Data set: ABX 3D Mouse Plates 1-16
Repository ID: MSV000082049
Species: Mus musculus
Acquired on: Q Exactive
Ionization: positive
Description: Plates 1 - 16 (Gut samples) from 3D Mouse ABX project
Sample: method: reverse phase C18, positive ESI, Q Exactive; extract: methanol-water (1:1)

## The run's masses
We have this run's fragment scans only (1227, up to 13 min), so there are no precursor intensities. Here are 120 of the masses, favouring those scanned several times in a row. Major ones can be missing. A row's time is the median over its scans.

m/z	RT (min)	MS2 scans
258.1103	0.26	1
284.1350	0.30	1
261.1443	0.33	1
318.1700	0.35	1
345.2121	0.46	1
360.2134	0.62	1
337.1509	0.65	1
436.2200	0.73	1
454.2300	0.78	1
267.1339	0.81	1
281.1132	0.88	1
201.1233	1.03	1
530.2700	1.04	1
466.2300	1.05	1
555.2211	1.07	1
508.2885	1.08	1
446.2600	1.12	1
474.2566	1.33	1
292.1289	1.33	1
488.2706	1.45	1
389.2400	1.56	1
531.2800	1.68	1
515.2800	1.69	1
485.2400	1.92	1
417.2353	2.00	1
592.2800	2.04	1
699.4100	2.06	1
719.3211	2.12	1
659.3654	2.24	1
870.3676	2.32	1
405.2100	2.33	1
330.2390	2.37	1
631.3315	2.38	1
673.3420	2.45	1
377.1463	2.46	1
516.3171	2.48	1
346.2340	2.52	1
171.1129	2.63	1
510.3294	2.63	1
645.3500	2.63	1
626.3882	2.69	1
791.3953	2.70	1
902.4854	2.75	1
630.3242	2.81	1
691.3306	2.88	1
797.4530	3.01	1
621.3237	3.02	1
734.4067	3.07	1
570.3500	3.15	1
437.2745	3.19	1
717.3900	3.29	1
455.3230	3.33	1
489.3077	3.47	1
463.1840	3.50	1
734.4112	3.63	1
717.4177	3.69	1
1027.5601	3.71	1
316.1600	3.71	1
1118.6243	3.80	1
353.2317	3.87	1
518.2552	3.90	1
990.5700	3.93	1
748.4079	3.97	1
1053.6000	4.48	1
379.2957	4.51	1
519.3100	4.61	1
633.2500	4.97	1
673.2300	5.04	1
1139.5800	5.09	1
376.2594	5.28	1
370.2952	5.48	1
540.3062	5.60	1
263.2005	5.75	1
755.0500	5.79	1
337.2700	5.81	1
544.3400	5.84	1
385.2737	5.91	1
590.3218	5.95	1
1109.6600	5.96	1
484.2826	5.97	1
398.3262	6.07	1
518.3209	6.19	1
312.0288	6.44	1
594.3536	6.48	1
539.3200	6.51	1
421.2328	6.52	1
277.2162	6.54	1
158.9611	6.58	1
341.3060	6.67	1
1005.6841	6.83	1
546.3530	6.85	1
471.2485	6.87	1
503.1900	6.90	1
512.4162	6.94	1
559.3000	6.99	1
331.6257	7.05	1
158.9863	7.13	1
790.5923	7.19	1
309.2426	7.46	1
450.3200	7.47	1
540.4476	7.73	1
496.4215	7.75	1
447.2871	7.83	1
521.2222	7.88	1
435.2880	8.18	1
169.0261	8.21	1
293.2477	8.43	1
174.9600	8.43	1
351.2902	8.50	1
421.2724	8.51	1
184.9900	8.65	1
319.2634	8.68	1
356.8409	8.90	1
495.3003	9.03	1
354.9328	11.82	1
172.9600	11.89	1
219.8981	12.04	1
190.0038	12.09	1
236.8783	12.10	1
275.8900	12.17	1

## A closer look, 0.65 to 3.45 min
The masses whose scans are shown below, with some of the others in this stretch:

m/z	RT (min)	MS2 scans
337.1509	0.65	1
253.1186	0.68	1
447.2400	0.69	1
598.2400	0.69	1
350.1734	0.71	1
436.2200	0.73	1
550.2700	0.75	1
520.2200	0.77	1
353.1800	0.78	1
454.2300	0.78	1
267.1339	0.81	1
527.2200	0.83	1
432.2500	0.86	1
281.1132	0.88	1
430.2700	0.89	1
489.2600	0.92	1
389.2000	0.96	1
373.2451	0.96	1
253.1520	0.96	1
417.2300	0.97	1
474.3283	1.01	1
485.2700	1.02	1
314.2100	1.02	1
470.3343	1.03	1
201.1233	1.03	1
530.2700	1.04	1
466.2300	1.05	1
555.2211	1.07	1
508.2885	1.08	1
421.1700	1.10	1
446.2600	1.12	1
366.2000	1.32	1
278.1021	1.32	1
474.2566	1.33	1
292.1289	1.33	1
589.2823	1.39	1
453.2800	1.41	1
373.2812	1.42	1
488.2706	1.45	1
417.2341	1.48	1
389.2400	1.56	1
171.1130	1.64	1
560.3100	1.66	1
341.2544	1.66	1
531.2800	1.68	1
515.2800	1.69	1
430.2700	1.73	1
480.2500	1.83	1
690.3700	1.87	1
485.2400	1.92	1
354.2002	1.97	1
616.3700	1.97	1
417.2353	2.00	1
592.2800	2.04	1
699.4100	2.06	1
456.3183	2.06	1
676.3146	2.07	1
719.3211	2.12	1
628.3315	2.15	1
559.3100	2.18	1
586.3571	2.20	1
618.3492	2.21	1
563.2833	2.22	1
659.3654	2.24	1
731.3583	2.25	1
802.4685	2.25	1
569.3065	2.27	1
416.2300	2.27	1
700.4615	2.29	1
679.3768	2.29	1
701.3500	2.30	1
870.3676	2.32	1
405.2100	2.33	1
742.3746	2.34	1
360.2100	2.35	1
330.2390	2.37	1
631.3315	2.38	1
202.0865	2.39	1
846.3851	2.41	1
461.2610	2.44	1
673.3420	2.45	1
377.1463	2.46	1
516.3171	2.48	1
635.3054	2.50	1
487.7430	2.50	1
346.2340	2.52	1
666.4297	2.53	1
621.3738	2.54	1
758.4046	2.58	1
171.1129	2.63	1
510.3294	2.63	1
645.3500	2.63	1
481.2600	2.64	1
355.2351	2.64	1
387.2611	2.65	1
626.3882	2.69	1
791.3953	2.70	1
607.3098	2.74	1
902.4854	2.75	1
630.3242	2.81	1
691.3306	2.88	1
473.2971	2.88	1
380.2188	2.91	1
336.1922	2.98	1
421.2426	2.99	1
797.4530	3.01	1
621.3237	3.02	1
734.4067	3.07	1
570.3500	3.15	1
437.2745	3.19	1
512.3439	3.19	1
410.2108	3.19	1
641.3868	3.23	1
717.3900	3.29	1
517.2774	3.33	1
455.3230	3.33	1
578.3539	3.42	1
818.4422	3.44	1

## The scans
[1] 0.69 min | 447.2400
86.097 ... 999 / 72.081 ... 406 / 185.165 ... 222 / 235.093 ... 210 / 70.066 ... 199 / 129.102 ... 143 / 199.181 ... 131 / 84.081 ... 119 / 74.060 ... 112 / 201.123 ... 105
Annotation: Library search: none. Formula: undetermined. Low-mass fragments fit 86.097 C5H12N+, 84.081 C5H10N+, 74.060 C3H8NO+, 72.081 C4H10N+, 70.066 C4H8N+. Possible markers: 86.097 (leucine or isoleucine immonium), 70.066 (proline immonium).

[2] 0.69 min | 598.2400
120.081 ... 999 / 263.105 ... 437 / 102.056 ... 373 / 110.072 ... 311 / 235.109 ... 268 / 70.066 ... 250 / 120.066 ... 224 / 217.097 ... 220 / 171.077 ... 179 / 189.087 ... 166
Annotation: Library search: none. Tentative formulas, best first: C30H36N3O10+ 0.14. Low-mass fragments fit 120.081 C8H10N+, 120.066 C4H10NO3+, 110.072 C5H8N3+, 102.056 C4H8NO2+, 70.066 C4H8N+. Possible markers: 120.081 (phenylalanine immonium), 110.072 (histidine immonium), 70.066 (proline immonium).

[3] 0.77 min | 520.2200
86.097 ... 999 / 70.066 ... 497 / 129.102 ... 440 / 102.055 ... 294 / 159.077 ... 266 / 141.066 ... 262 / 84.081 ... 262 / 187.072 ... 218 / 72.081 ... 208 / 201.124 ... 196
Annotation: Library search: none. Formula: undetermined. Low-mass fragments fit 141.066 C6H9N2O2+, 102.055 C4H8NO2+, 86.097 C5H12N+, 84.081 C5H10N+, 70.066 C4H8N+. Possible markers: 86.097 (leucine or isoleucine immonium), 84.081 (lysine or pipecolate immonium), 70.066 (proline immonium).

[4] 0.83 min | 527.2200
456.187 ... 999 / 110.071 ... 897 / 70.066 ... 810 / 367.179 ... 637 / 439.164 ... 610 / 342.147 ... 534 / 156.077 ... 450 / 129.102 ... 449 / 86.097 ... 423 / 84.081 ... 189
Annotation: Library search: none. Formula: undetermined. Low-mass fragments fit 156.077 C6H10N3O2+, 110.071 C5H8N3+, 86.097 C5H12N+, 84.081 C5H10N+, 70.066 C4H8N+. Possible markers: 110.071 (histidine immonium), 86.097 (leucine or isoleucine immonium), 84.081 (lysine or pipecolate immonium).

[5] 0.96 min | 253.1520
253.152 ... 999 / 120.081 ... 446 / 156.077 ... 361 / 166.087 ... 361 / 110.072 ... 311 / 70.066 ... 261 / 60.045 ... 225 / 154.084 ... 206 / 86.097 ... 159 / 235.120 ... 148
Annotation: Assigned ions: 166.087 C9H12NO2+, 120.081 C8H10N+, 70.066 C4H8N+, 60.045 C2H6NO+. C11H22N2NaO3+; most likely C11H22N2O3 as [M+Na]+. No structure assigned. Class: Carboxylic acids and derivatives.

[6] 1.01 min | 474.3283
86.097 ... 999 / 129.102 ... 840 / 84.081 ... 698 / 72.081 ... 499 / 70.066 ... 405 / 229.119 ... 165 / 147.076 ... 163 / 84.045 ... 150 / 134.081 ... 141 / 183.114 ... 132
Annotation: Assigned ions: 86.097 C5H12N+, 84.081 C5H10N+, 72.081 C4H10N+, 70.066 C4H8N+. Best ion formula, uncertain: C22H44N5O6+.

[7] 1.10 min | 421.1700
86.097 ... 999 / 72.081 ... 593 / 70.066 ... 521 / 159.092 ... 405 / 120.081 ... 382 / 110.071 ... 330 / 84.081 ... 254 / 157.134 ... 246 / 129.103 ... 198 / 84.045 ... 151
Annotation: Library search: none. Tentative formulas, best first: C23H25N4O2S+ 0.23. Low-mass fragments fit 159.092 C10H11N2+, 120.081 C8H10N+, 86.097 C5H12N+, 72.081 C4H10N+, 70.066 C4H8N+. Possible markers: 159.092 (tryptophan immonium), 120.081 (phenylalanine immonium), 86.097 (leucine or isoleucine immonium).

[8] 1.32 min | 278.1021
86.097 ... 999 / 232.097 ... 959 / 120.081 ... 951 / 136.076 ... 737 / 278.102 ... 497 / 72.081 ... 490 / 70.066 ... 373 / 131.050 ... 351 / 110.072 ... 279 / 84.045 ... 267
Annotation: Fragment formulas: 232.097 C13H14NO3+, 120.081 C8H10N+. Composition C14H16NO5+; not identified further. Class: Carboxylic acids and derivatives.

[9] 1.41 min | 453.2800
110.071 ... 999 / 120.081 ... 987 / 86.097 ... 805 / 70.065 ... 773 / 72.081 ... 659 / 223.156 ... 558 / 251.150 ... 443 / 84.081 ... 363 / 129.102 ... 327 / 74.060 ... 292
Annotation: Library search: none. Formula: undetermined. Low-mass fragments fit 120.081 C8H10N+, 110.071 C5H8N3+, 86.097 C5H12N+, 72.081 C4H10N+, 70.065 C4H8N+. Possible markers: 120.081 (phenylalanine immonium), 110.071 (histidine immonium), 86.097 (leucine or isoleucine immonium).

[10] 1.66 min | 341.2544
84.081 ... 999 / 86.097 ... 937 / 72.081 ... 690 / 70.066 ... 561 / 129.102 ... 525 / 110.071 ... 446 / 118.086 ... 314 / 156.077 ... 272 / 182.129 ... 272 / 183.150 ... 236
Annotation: Assigned ions: 118.086 C5H12NO2+, 110.071 C5H8N3+, 86.097 C5H12N+, 84.081 C5H10N+, 72.081 C4H10N+, 70.066 C4H8N+. Best ion formula, uncertain: C17H33N4O3+.

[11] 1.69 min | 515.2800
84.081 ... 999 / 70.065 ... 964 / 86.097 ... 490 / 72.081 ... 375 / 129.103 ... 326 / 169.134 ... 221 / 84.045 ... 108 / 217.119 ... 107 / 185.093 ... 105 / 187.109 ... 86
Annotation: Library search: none. Formula: undetermined. Low-mass fragments fit 169.134 C9H17N2O+, 86.097 C5H12N+, 84.081 C5H10N+, 72.081 C4H10N+, 70.065 C4H8N+. Possible markers: 86.097 (leucine or isoleucine immonium), 84.081 (lysine or pipecolate immonium), 70.065 (proline immonium).

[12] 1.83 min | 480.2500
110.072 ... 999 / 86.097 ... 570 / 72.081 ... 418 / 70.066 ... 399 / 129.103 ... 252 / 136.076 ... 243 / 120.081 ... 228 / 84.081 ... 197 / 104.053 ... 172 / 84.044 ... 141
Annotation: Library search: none. Tentative formulas, best first: C27H34N3O5+ 0.33. Low-mass fragments fit 136.076 C8H10NO+, 110.072 C5H8N3+, 86.097 C5H12N+, 72.081 C4H10N+, 70.066 C4H8N+. Possible markers: 136.076 (tyrosine immonium), 110.072 (histidine immonium), 86.097 (leucine or isoleucine immonium).

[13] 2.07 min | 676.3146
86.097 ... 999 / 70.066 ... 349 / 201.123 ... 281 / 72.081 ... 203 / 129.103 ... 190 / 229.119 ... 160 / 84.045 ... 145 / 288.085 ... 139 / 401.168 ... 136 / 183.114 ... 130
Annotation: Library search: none. Formula: undetermined. Low-mass fragments fit 86.097 C5H12N+, 84.045 C4H6NO+, 72.081 C4H10N+, 70.066 C4H8N+. Possible markers: 86.097 (leucine or isoleucine immonium), 70.066 (proline immonium).

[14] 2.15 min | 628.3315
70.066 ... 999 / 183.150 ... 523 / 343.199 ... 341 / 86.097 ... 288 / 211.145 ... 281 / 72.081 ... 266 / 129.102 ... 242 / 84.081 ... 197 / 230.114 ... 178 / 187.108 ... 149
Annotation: Fragment formulas: 343.199 C15H27N4O5+, 183.150 C10H19N2O+, 86.097 C5H12N+, 70.066 C4H8N+. C27H46N7O10+; most likely C27H45N7O10 as [M+H]+. No structure assigned.

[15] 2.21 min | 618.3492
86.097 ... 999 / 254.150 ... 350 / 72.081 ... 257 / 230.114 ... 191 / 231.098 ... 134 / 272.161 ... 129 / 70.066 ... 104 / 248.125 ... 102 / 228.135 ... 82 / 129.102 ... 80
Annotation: Assigned product ions: 254.150 C12H20N3O3+, 230.114 C9H16N3O4+, 86.097 C5H12N+, 72.081 C4H10N+. Best ion formula, uncertain: C26H48N7O10+.
Ranked candidates for C26H47N7O10 [M+H]+:
CC(C)CC(NC(=O)C(NC(=O)CN)C(C)O)C(=O)NC(C(=O)NC(CCC(N)=O)C(=O)NC(C(=O)O)C(C)O)C(C)C (in silico): 0.12
not listed: 0.88

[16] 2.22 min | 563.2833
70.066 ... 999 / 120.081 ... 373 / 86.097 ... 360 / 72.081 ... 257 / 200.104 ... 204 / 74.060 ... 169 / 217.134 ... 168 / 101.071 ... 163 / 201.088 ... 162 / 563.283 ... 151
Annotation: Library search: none. Tentative formulas, best first: C26H39N6O8+ 0.11. Low-mass fragments fit 120.081 C8H10N+, 86.097 C5H12N+, 74.060 C3H8NO+, 72.081 C4H10N+, 70.066 C4H8N+. Possible markers: 120.081 (phenylalanine immonium), 86.097 (leucine or isoleucine immonium), 70.066 (proline immonium).

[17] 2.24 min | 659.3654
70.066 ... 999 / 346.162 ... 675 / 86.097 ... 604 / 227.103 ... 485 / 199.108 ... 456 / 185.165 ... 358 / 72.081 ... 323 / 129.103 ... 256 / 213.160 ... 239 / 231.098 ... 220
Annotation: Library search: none. Formula: undetermined. Low-mass fragments fit 86.097 C5H12N+, 72.081 C4H10N+, 70.066 C4H8N+. Possible markers: 86.097 (leucine or isoleucine immonium), 70.066 (proline immonium).

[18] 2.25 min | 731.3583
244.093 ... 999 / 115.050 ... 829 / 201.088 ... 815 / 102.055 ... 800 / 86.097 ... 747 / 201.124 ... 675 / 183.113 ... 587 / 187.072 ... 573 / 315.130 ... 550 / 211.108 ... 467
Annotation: Fragment formulas: 244.093 C9H14N3O5+, 201.088 C8H13N2O4+, 115.050 C4H7N2O2+, 102.055 C4H8NO2+. C30H51N8O13+; most likely C30H50N8O13 as [M+H]+. No structure assigned. Class: Polypeptides.

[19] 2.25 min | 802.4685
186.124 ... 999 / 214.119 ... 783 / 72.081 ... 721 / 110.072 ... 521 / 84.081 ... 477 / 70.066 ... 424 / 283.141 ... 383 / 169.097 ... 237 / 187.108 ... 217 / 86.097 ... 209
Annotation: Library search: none. Formula: undetermined. Low-mass fragments fit 110.072 C5H8N3+, 86.097 C5H12N+, 84.081 C5H10N+, 72.081 C4H10N+, 70.066 C4H8N+. Possible markers: 110.072 (histidine immonium), 86.097 (leucine or isoleucine immonium), 84.081 (lysine or pipecolate immonium).

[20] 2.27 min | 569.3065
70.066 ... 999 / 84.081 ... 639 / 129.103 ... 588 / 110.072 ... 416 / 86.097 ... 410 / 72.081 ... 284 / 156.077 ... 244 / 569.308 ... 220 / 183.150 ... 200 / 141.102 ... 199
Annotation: C24H41N8O8+; most likely C24H40N8O8 as [M+H]+. No structure assigned. Class: Polypeptides. This scan alone may not settle the call.
Ranked candidates for C24H40N8O8 [M+H]+:
CC(N)C(=O)N1CCCC1C(=O)N1CCCC1C(=O)NC(CCC(=O)O)C(=O)NC(CCCNC(=N)N)C(=O)O (in silico): 0.14
not listed: 0.86

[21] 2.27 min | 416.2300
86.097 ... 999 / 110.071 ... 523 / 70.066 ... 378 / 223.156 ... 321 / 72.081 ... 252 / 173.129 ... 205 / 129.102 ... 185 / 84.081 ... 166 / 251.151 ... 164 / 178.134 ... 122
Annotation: Fragments: 223.156 C11H19N4O+, 110.071 C5H8N3+, 86.097 C5H12N+, 70.066 C4H8N+. Tentatively CC(C)CC(NC(=O)C(N)Cc1cnc[nH]1)C(=O)NC(Cc1ccccc1)C(=O)O or a related isomer (C21H29N5O4, [M+H]+). Class: Polypeptides.
Ranked candidates for C21H29N5O4 [M+H]+:
CC(C)CC(NC(=O)C(N)Cc1cnc[nH]1)C(=O)NC(Cc1ccccc1)C(=O)O: 0.13
CC(C)CC(N)C(=O)NC(Cc1cnc[nH]1)C(=O)NC(Cc1ccccc1)C(=O)O: 0.09
CCC(C)C(NC(=O)C(N)Cc1cnc[nH]1)C(=O)NC(Cc1ccccc1)C(=O)O: 0.06
not listed: 0.72

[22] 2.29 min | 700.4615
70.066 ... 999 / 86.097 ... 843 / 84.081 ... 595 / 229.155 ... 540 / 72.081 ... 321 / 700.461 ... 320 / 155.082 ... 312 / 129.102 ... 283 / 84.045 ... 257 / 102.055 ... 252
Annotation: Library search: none. Formula: undetermined. Low-mass fragments fit 155.082 C7H11N2O2+, 86.097 C5H12N+, 84.081 C5H10N+, 72.081 C4H10N+, 70.066 C4H8N+. Possible markers: 86.097 (leucine or isoleucine immonium), 84.081 (lysine or pipecolate immonium), 70.066 (proline immonium).

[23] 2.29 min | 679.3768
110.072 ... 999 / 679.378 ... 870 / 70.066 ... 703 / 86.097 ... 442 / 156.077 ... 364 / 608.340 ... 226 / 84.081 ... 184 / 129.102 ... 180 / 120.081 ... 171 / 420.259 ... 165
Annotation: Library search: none. Formula: undetermined. Low-mass fragments fit 156.077 C6H10N3O2+, 110.072 C5H8N3+, 86.097 C5H12N+, 84.081 C5H10N+, 70.066 C4H8N+. Possible markers: 110.072 (histidine immonium), 86.097 (leucine or isoleucine immonium), 84.081 (lysine or pipecolate immonium).

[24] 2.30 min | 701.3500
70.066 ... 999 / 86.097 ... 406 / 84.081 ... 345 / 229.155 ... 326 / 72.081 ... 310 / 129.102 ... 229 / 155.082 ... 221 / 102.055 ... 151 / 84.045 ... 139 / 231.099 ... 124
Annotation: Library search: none. Tentative formulas, best first: C40H47F2N4O5+ 0.54. The first would be C40H46F2N4O5 as [M+H]+. Assuming C40H47F2N4O5+: assigned product ions: 86.097 C5H12N+, 70.066 C4H8N+.

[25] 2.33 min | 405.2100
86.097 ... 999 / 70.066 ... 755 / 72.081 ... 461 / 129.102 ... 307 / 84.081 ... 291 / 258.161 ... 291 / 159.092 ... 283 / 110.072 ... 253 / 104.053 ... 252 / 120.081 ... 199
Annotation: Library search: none. Formula: undetermined. Low-mass fragments fit 159.092 C10H11N2+, 86.097 C5H12N+, 84.081 C5H10N+, 72.081 C4H10N+, 70.066 C4H8N+. Possible markers: 159.092 (tryptophan immonium), 86.097 (leucine or isoleucine immonium), 84.081 (lysine or pipecolate immonium).

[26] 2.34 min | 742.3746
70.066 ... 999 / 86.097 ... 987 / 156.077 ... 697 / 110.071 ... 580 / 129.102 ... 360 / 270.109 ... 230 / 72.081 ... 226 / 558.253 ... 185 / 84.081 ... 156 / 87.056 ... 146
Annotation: Assigned product ions: 558.253 C22H36N7O10+, 156.077 C6H10N3O2+, 110.071 C5H8N3+, 86.097 C5H12N+, 72.081 C4H10N+, 70.066 C4H8N+. C31H52N9O12+; most likely C31H51N9O12 as [M+H]+. No structure assigned. Class: Polypeptides.

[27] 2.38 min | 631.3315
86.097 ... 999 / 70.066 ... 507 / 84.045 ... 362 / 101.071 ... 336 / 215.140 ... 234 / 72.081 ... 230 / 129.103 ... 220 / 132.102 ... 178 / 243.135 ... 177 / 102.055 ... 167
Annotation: Fragments: 215.140 C10H19N2O3+, 101.071 C4H9N2O+, 86.097 C5H12N+, 84.045 C4H6NO+, 72.081 C4H10N+, 70.066 C4H8N+. C27H47N6O11+; most likely C27H46N6O11 as [M+H]+. No structure assigned.

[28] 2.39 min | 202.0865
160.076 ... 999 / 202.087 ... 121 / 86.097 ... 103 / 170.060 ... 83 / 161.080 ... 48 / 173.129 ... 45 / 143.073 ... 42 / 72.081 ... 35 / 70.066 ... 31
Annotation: Fragments: 170.060 C11H8NO+, 160.076 C10H10NO+. Composition C12H12NO2+; not identified further. Class: Indoles and derivatives.

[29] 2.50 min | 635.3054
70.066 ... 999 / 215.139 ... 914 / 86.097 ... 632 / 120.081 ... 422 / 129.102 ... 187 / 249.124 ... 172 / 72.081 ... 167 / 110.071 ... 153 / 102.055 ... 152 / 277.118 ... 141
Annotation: Assigned ions: 215.139 C10H19N2O3+, 86.097 C5H12N+, 70.066 C4H8N+. Composition C29H43N6O10+; not identified further.

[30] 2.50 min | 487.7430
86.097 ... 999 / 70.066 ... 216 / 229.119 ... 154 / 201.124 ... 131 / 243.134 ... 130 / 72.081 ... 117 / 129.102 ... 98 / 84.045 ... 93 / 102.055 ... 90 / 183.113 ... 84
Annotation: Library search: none. Formula: undetermined. Low-mass fragments fit 102.055 C4H8NO2+, 86.097 C5H12N+, 84.045 C4H6NO+, 72.081 C4H10N+, 70.066 C4H8N+. Possible markers: 86.097 (leucine or isoleucine immonium), 70.066 (proline immonium).

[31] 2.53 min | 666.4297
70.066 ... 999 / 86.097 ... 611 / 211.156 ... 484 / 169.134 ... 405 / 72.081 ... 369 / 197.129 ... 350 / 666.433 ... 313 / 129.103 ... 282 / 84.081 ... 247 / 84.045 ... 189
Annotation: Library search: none. Formula: undetermined. Low-mass fragments fit 169.134 C9H17N2O+, 86.097 C5H12N+, 84.081 C5H10N+, 72.081 C4H10N+, 70.066 C4H8N+. Possible markers: 86.097 (leucine or isoleucine immonium), 84.081 (lysine or pipecolate immonium), 70.066 (proline immonium).

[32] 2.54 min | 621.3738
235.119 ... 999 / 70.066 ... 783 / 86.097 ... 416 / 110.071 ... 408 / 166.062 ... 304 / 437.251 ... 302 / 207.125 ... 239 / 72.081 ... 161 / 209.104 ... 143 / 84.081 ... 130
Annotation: Assigned product ions: 437.251 C20H33N6O5+, 235.119 C11H15N4O2+, 166.062 C7H8N3O2+, 110.071 C5H8N3+, 86.097 C5H12N+, 70.066 C4H8N+. C29H49N8O7+; most likely C29H48N8O7 as [M+H]+. No structure assigned. Class: Polypeptides.

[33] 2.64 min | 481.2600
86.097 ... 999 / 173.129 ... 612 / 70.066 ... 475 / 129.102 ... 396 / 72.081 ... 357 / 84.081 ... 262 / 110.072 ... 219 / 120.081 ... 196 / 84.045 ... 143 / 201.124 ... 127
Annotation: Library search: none. Tentative formulas, best first: C30H33N4O2+ 0.09. Low-mass fragments fit 173.129 C8H17N2O2+, 86.097 C5H12N+, 84.081 C5H10N+, 72.081 C4H10N+, 70.066 C4H8N+. Possible markers: 86.097 (leucine or isoleucine immonium), 84.081 (lysine or pipecolate immonium), 70.066 (proline immonium).

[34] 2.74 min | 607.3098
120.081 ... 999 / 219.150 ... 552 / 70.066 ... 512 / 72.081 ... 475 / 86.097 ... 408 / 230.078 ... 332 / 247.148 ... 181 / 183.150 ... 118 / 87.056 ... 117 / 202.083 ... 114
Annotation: Fragment formulas: 219.150 C13H19N2O+, 120.081 C8H10N+. C28H43N6O9+; most likely C28H42N6O9 as [M+H]+. No structure assigned. Class: Carboxylic acids and derivatives.
Ranked candidates for C28H42N6O9 [M+H]+:
CCC(C)C(NC(=O)C(CC(=O)O)NC(=O)C(CC(N)=O)NC(=O)C(NC(=O)C(N)Cc1ccccc1)C(C)C)C(=O)O (in silico): 0.07
CC(C)CC(NC(=O)C(CC(=O)O)NC(=O)C(CC(N)=O)NC(=O)C(NC(=O)C(N)Cc1ccccc1)C(C)C)C(=O)O (in silico): 0.04
not listed: 0.89

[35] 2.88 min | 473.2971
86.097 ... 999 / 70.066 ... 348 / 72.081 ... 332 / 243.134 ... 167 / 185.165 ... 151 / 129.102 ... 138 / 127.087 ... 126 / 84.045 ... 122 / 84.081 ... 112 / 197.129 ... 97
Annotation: Fragments: 86.097 C5H12N+, 70.066 C4H8N+. C22H41N4O7+; most likely C22H40N4O7 as [M+H]+. No structure assigned.

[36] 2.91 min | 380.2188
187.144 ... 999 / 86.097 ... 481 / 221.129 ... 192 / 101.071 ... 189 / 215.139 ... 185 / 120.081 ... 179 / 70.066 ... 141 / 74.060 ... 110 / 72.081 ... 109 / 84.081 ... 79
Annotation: Assigned ions: 221.129 C12H17N2O2+, 187.144 C9H19N2O2+, 86.097 C5H12N+. Level 3: related to the [M+H]+ ion of H-Thr-Phe-OH, CC(O)C(N)C(=O)NC(Cc1ccccc1)C(=O)O, with +C6H11NO (+113.0841 Da). Likely C19H29N3O5, observed as [M+H]+. The formula is firmer than the structure.

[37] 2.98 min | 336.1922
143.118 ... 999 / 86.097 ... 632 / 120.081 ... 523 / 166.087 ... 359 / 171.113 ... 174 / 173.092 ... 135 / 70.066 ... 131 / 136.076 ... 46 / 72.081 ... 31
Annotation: Fragments: 143.118 C7H15N2O+, 120.081 C8H10N+, 86.097 C5H12N+. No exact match. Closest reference: H-Leu-Phe-OH, CC(C)CC(N)C(=O)NC(Cc1ccccc1)C(=O)O ([M+H]+ 279.1703), shifted by +57.0215 (+C2H3NO). That gives C17H25N3O4 ([M+H]+). The formula is firmer than the structure.

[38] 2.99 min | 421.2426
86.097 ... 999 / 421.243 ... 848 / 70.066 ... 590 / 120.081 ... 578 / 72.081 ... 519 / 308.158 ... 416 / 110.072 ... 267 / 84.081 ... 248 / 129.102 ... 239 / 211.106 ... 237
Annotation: Peaks explained: 308.158 C13H23N3NaO4+, 120.081 C8H10N+, 110.072 C5H8N3+, 86.097 C5H12N+, 72.081 C4H10N+, 70.066 C4H8N+. C19H34N4NaO5+; most likely C19H34N4O5 as [M+Na]+. No structure assigned.
Ranked candidates for C19H34N4O5 [M+Na]+:
Ile-Gly-Leu-Pro, CCC(C)C(N)C(=O)NCC(=O)NC(CC(C)C)C(=O)N1CCCC1C(=O)O: 0.07
CCC(C)C(N)C(=O)NCC(=O)NC(C(=O)N1CCCC1C(=O)O)C(C)CC (in silico): 0.06
CCC(C)C(NC(=O)CNC(=O)C(N)CC(C)C)C(=O)N1CCCC1C(=O)O (in silico): 0.03
not listed: 0.84

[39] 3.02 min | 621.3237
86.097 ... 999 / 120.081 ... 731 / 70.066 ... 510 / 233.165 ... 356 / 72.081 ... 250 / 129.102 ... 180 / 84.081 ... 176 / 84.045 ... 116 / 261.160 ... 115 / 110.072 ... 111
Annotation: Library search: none. Formula: undetermined. Low-mass fragments fit 120.081 C8H10N+, 86.097 C5H12N+, 84.081 C5H10N+, 72.081 C4H10N+, 70.066 C4H8N+. Possible markers: 120.081 (phenylalanine immonium), 86.097 (leucine or isoleucine immonium), 84.081 (lysine or pipecolate immonium).

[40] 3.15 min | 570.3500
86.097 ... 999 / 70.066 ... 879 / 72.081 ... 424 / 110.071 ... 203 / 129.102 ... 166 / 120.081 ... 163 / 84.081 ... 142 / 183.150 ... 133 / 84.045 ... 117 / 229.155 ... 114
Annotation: Fragments: 110.071 C5H8N3+, 86.097 C5H12N+, 72.081 C4H10N+, 70.066 C4H8N+. C27H48N5O8+; most likely C27H47N5O8 as [M+H]+. No structure assigned. Class: Polypeptides.

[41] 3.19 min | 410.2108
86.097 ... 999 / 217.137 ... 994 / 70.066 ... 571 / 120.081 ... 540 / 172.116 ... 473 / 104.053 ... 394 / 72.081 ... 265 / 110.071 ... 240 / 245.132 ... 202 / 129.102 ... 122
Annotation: Fragments: 217.137 C10H21N2OS+, 172.116 C9H18NS+, 120.081 C8H10N+, 104.053 C4H10NS+, 86.097 C5H12N+, 70.066 C4H8N+. C20H32N3O4S+; most likely C20H31N3O4S as [M+H]+. No structure assigned. Class: Polypeptides.
Ranked candidates for C20H31N3O4S [M+H]+:
Met-Ile-Phe, CCC(C)C(NC(=O)C(N)CCSC)C(=O)NC(Cc1ccccc1)C(=O)O: 0.45
Met-Leu-Phe acetate salt, CSCCC(N)C(=O)NC(CC(C)C)C(=O)NC(Cc1ccccc1)C(=O)O: 0.20
not listed: 0.35

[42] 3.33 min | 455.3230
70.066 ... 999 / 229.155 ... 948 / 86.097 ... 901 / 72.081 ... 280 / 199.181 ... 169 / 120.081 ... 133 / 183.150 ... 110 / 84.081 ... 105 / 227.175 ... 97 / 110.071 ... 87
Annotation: Fragment formulas: 229.155 C11H21N2O3+, 86.097 C5H12N+, 70.066 C4H8N+. Composition C23H43N4O5+; not identified further. Class: Polypeptides.

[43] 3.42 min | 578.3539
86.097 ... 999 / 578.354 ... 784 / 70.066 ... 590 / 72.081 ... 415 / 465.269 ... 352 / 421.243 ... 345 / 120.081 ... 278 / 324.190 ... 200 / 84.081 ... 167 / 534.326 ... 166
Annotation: C27H49N5NaO7+; most likely C27H49N5O7 as [M+Na]+. No structure assigned. Class: Polypeptides. Another ion of the same compound would help confirm this.

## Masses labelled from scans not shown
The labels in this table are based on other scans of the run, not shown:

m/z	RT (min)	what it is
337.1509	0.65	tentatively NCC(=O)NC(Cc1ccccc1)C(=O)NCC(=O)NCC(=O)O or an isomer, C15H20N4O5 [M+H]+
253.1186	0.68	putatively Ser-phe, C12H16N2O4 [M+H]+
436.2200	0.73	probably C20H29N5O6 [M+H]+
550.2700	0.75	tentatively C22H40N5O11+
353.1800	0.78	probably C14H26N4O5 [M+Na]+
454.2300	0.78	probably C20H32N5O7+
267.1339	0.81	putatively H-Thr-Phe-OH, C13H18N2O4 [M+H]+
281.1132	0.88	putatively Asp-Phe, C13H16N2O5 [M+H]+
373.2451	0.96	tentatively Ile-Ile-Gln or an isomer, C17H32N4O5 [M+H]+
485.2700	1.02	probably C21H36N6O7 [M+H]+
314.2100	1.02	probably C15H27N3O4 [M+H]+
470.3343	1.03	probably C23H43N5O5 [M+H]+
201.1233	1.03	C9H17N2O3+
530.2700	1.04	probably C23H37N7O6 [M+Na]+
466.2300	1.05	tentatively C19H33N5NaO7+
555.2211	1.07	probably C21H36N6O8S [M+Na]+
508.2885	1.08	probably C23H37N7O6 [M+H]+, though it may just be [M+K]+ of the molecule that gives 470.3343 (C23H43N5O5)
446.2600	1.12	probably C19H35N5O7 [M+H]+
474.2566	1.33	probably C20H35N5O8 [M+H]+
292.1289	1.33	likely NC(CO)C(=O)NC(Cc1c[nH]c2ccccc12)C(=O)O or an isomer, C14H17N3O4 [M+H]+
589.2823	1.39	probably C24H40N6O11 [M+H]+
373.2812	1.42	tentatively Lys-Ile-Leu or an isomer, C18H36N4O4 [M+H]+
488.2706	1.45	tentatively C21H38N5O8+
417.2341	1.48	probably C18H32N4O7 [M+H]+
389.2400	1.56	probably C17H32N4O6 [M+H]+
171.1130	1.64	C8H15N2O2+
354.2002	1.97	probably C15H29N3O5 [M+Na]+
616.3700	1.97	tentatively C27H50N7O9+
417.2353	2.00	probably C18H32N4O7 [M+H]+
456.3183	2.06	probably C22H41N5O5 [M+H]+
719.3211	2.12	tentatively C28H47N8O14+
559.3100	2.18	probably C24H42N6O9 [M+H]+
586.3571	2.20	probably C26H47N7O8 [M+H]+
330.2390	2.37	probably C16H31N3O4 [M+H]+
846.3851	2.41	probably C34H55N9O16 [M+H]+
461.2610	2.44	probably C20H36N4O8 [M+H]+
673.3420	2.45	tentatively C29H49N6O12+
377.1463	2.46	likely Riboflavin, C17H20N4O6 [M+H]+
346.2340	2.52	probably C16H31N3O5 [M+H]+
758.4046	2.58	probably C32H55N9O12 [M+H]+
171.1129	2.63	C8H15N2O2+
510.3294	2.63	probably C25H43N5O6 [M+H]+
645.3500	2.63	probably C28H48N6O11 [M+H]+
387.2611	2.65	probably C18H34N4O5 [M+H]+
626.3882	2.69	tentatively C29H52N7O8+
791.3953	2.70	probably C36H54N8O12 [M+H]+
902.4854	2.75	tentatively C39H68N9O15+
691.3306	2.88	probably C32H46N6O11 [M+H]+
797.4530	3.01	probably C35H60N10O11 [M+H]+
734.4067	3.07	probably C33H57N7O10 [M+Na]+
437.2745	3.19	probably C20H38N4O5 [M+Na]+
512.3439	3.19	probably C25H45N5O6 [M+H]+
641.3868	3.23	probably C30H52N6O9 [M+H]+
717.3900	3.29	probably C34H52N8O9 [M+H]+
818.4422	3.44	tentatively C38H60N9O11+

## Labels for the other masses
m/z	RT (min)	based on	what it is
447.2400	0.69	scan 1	unknown
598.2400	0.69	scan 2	unknown
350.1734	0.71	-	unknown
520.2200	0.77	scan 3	unknown
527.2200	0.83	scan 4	unknown
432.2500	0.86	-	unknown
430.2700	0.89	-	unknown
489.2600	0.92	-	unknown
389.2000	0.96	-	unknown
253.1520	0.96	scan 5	probably C11H22N2O3 [M+Na]+
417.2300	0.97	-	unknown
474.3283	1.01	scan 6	tentatively C22H44N5O6+
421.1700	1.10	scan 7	unknown
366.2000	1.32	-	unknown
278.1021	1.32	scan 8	C14H16NO5+
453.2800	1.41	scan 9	unknown
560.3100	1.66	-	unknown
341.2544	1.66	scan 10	tentatively C17H33N4O3+
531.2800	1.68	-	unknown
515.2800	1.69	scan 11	unknown
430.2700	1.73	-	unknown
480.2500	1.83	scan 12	unknown
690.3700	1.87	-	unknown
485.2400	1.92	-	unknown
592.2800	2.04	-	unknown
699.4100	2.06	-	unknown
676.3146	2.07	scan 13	unknown
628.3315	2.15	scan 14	probably C27H45N7O10 [M+H]+
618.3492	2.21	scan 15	tentatively C26H48N7O10+
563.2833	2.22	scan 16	unknown
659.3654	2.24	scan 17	unknown
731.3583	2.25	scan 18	probably C30H50N8O13 [M+H]+
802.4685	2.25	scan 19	unknown
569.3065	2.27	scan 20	probably C24H40N8O8 [M+H]+
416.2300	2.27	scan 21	tentatively CC(C)CC(NC(=O)C(N)Cc1cnc[nH]1)C(=O)NC(Cc1ccccc1)C(=O)O or an isomer, C21H29N5O4 [M+H]+
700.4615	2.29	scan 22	unknown
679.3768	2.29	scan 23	unknown
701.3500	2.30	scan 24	unknown
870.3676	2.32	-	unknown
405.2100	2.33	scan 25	unknown
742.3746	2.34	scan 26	probably C31H51N9O12 [M+H]+
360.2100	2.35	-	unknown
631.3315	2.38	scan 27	probably C27H46N6O11 [M+H]+
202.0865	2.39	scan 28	C12H12NO2+
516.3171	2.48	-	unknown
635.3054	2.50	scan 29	C29H43N6O10+
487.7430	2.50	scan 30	unknown
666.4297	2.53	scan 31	unknown
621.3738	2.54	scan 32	probably C29H48N8O7 [M+H]+
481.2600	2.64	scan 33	unknown
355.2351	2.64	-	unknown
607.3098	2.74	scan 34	probably C28H42N6O9 [M+H]+
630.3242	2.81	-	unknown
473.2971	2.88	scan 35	probably C22H40N4O7 [M+H]+
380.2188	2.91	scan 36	probably C19H29N3O5 [M+H]+
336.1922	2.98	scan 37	probably C17H25N3O4 [M+H]+
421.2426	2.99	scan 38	probably C19H34N4O5 [M+Na]+
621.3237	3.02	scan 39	unknown
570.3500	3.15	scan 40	probably C27H47N5O8 [M+H]+
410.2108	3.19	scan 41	probably C20H31N3O4S [M+H]+
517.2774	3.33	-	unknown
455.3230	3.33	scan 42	C23H43N4O5+
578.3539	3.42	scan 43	probably C27H49N5O7 [M+Na]+